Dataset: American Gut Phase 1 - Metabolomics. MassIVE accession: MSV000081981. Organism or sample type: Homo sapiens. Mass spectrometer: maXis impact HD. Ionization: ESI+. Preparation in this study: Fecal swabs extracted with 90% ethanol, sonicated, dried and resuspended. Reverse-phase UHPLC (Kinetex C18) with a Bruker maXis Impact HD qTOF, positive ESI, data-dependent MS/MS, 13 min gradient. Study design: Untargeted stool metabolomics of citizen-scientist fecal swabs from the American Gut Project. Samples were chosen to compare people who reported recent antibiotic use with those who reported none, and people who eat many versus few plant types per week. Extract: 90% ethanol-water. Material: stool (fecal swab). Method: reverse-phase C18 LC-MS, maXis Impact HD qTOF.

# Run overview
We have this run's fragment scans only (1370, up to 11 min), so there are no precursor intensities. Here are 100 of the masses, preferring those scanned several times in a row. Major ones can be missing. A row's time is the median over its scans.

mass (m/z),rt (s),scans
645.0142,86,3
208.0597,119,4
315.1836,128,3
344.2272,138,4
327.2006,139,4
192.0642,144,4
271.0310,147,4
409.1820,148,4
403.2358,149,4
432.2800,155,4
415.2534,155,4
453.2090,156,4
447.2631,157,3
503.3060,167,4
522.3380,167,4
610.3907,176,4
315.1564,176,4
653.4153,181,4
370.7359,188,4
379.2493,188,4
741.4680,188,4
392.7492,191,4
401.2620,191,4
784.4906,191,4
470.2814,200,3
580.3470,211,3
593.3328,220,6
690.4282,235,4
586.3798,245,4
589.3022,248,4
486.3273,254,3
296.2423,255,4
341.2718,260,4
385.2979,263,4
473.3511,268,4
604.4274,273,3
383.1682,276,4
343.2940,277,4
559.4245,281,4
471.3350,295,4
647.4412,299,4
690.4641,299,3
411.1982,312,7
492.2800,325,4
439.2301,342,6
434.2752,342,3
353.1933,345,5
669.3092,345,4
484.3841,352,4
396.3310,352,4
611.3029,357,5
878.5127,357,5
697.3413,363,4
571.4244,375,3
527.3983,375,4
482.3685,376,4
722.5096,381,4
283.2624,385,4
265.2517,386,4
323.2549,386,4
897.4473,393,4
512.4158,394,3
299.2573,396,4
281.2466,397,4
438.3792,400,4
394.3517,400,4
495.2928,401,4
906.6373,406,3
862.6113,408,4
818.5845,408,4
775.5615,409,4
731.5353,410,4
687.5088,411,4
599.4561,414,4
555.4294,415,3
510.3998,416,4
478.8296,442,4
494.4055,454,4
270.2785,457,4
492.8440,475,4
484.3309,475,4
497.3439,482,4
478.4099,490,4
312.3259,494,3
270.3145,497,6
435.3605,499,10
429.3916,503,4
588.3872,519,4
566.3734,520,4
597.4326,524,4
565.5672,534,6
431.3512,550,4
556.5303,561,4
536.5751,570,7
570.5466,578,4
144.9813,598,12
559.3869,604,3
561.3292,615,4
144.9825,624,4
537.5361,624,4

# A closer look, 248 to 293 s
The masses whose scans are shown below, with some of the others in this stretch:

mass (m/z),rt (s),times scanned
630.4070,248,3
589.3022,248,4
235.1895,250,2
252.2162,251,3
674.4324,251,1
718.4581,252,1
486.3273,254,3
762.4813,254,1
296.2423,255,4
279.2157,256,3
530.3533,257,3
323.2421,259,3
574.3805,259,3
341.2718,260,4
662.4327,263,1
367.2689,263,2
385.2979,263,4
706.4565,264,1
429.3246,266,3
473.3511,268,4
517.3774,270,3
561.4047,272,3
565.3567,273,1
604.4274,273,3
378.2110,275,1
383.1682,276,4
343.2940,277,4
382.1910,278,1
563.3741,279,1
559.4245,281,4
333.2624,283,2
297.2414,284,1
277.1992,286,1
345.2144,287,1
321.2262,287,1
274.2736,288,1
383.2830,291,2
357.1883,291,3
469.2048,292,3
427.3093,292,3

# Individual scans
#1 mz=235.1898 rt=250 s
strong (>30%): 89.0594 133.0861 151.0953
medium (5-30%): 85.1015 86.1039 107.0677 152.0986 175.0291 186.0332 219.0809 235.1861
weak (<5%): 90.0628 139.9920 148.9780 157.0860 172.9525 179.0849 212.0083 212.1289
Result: Best ion formula, uncertain: C12H27O4+. This spectrum alone may not be enough to confirm it. Confidence 0.79.
Candidates for C12H26O4 [M+H]+, with the chance of each: 2-[2-(2-hexoxyethoxy)ethoxy]ethanol, CCCCCCOCCOCCOCCO (39%); 2-[2-[2-(4-methylpentoxy)ethoxy]ethoxy]ethanol, CC(C)CCCOCCOCCOCCO (8%); other (53%)
Peak assignments: m/z 85.1015 C6H13+; m/z 89.0594 C4H9O2+; m/z 133.0861 C6H13O3+; m/z 151.0953 C6H15O4+ (C6H12 lost)

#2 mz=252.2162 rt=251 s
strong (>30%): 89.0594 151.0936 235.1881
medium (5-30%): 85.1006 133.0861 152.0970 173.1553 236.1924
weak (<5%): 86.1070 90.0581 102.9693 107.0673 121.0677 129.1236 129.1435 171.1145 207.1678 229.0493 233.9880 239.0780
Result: Losses from the precursor: NH3 to 235.1881. Formula: undetermined. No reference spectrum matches.

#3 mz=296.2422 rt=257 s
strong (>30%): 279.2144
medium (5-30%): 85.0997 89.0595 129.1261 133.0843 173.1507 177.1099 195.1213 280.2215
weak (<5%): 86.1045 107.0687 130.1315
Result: Best ion formula, uncertain: C14H34NO5+. Another ion of the same compound would help confirm this. Confidence 0.56.
Peak assignments: m/z 89.0595 C4H9O2+; m/z 195.1213 C8H19O5+; m/z 279.2144 C14H31O5+ (NH3 lost)

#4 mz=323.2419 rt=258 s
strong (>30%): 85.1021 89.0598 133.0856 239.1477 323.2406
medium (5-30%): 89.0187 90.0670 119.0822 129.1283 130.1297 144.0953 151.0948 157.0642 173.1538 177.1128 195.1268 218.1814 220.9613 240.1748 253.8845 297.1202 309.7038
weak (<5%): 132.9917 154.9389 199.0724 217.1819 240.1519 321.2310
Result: Low-mass fragments fit 173.1538 C10H21O2+, 89.0598 C4H9O2+. Commonly read as 89.0598 (polyethylene glycol unit), though other structures fit. Formula: undetermined. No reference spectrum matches.

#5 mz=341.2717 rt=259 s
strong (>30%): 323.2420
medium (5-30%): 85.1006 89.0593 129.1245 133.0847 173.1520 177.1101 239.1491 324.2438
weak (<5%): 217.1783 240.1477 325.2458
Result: Low-mass fragments fit 89.0593 C4H9O2+, 85.1006 C6H13+. Commonly read as 89.0593 (polyethylene glycol unit), though other structures fit. Formula: undetermined. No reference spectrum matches.

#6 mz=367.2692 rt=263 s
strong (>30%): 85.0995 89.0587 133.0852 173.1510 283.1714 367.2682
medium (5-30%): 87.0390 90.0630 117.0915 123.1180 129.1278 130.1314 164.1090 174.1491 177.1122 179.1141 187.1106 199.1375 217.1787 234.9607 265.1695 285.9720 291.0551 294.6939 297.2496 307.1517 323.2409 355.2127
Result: Ion C18H39O7+, likely [M+H]+ of C18H38O7; structure open. Confidence 0.81. Class: Organooxygen compounds.
Candidates for C18H38O7 [M+H]+, with the chance of each: OCCCCCCCCOCCOCCOCCOCCOCCO (4%); CCC(C)CCOCCOCCOCCOCCOCCOCCO (4%); CCC(CC)COCCOCCOCCOCCOCCOCCO (3%); other (89%)
Peak assignments: m/z 89.0587 C4H9O2+; m/z 117.0915 C6H13O2+; m/z 129.1278 C8H17O+; m/z 133.0852 C6H13O3+; m/z 177.1122 C8H17O4+; m/z 187.1106 C13H15O+; m/z 217.1787 C12H25O3+; m/z 323.2409 C16H35O6+ (C2H4O lost); m/z 367.2682 C18H39O7+ (precursor)

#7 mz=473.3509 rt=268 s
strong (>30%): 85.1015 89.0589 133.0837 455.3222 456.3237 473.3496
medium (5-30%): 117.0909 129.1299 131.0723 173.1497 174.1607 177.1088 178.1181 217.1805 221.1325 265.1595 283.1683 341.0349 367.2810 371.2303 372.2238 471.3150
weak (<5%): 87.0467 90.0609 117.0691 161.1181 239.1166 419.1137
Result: Low-mass fragments fit 174.1607 C8H20N3O+, 89.0589 C4H9O2+, 85.1015 C6H13+. Commonly read as 89.0589 (polyethylene glycol unit), though other structures fit. Formula: undetermined. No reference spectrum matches.

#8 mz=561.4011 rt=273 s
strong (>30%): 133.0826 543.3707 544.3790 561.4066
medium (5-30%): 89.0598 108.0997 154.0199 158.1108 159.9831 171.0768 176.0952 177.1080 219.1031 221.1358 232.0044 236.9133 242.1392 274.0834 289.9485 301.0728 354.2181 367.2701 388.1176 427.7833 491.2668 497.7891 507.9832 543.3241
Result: Low-mass fragments fit 89.0598 C4H9O2+. Commonly read as 89.0598 (polyethylene glycol unit), though other structures fit. Formula: undetermined. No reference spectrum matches.

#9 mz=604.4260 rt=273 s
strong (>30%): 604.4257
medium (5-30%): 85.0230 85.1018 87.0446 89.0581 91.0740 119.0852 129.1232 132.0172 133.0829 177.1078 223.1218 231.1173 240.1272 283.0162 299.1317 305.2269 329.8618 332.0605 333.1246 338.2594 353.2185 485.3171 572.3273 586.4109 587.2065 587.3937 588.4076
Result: Low-mass fragments fit 119.0852 C9H11+, 87.0446 C4H7O2+, 85.1018 C6H13+. Formula: undetermined. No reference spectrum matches.

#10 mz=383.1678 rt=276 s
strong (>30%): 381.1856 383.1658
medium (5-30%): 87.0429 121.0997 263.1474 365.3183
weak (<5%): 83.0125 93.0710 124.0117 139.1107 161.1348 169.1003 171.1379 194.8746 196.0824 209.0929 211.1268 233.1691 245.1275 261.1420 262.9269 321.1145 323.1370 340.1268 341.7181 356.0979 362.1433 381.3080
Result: Best ion formula, uncertain: C17H28NaO8+. A better scan would help confirm this.

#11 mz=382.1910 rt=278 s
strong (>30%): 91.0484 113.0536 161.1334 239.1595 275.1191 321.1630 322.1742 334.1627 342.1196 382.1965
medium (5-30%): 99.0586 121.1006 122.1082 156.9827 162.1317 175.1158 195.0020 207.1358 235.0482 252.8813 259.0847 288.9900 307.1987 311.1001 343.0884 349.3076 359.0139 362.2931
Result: Best ion formula, uncertain: C22H25FN3O2+. A better scan would help confirm this.

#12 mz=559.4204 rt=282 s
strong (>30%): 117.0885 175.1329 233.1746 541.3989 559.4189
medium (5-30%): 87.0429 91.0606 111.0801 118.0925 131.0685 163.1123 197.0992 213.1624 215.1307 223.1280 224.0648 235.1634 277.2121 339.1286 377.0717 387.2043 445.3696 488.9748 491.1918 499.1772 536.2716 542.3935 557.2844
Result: Losses from the precursor: NH3 to 542.3935. Low-mass fragments fit 163.1123 C11H15O+, 87.0429 C4H7O2+. Formula: undetermined. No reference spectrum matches.

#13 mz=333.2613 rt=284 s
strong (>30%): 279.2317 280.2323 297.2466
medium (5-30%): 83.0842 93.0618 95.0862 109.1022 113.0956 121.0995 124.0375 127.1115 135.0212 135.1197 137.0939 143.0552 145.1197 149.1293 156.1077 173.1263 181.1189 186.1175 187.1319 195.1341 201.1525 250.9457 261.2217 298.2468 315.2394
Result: Best ion formula, uncertain: C18H37O5+. A better scan would help confirm this. Some main peaks are unassigned, so the spectrum may be mixed.

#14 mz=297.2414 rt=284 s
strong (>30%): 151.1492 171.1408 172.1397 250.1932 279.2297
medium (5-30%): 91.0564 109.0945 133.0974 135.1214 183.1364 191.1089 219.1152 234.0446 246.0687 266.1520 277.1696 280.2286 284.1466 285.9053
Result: The ion is C18H33O3+. A better scan would help confirm this. Some main peaks are unassigned, so the spectrum may be mixed.

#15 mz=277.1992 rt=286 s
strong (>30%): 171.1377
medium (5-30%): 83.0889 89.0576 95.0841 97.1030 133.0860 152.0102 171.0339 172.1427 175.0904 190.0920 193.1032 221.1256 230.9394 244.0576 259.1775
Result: Best ion formula, uncertain: C14H29O5+. A better scan would help confirm this. Confidence 0.74.
Peak assignments: m/z 133.0860 C6H13O3+; m/z 171.1377 C10H19O2+

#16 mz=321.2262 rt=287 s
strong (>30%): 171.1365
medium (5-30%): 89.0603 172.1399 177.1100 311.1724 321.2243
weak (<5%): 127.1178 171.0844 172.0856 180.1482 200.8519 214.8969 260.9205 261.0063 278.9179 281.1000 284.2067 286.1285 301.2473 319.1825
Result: The ion is C16H33O6+. A better scan would help confirm this.

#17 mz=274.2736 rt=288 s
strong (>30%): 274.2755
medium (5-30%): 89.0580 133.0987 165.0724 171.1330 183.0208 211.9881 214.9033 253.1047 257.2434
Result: Best ion formula, uncertain: C16H36NO2+.

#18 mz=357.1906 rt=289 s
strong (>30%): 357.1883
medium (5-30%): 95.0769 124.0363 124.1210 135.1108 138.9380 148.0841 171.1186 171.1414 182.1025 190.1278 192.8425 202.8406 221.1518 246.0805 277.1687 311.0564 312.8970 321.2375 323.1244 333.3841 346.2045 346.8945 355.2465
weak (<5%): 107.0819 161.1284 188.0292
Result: Best ion formula, uncertain: C18H29O7+. Another ion of the same compound would help confirm this.

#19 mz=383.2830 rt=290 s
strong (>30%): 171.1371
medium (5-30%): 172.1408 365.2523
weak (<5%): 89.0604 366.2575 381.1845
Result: Formula candidates: C20H39N4OS+, score 0.26. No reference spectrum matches.

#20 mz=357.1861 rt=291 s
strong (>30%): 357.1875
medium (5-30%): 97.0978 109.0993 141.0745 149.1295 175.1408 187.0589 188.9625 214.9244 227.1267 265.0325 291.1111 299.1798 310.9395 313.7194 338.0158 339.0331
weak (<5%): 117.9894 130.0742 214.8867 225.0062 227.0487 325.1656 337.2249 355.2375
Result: Best ion formula, uncertain: C16H30NaO7+. May be an in-source fragment.

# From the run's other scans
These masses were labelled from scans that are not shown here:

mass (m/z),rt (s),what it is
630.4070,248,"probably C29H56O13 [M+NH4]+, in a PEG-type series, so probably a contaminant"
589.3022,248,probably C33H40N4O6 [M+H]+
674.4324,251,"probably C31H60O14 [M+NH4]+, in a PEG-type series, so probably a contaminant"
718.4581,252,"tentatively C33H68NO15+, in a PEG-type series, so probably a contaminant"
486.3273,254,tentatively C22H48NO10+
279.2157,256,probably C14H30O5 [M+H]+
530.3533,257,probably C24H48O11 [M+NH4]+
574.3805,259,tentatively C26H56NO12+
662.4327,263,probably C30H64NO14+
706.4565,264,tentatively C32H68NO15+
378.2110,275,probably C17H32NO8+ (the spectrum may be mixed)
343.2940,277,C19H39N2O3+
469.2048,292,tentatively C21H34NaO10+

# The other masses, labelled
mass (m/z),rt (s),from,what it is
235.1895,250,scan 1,tentatively C12H27O4+
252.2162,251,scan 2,no label
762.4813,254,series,"likely a PEG-type polymer or detergent, in a series 44.026 Da apart in neutral mass"
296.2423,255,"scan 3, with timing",probably [M+NH4]+ of the molecule that gives 279.2157 (C14H30O5)
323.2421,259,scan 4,no label
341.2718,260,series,"likely a PEG-type polymer or detergent, in a series 44.026 Da apart in neutral mass"
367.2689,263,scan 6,probably C18H38O7 [M+H]+
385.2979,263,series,"likely a PEG-type polymer or detergent, in a series 44.026 Da apart in neutral mass"
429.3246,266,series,"likely a PEG-type polymer or detergent, in a series 44.026 Da apart in neutral mass"
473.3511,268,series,"likely a PEG-type polymer or detergent, in a series 44.026 Da apart in neutral mass"
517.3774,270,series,"likely a PEG-type polymer or detergent, in a series 44.026 Da apart in neutral mass"
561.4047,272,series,"likely a PEG-type polymer or detergent, in a series 44.026 Da apart in neutral mass"
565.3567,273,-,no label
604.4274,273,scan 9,no label
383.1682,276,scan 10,tentatively C17H28NaO8+
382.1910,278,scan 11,tentatively C22H25FN3O2+
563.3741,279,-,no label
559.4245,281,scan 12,no label
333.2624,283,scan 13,tentatively C18H37O5+ (the spectrum may be mixed)
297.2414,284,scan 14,probably C18H33O3+ (the spectrum may be mixed)
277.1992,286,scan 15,tentatively C14H29O5+
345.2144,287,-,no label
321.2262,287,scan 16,probably C16H33O6+
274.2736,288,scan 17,tentatively C16H36NO2+
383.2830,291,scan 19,no label
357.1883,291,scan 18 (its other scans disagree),tentatively C18H29O7+
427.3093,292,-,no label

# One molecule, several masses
- At 256 s, 2 masses probably come from one molecule, C14H30O5: 279.2157 [M+H]+ and 296.2423 [M+NH4]+.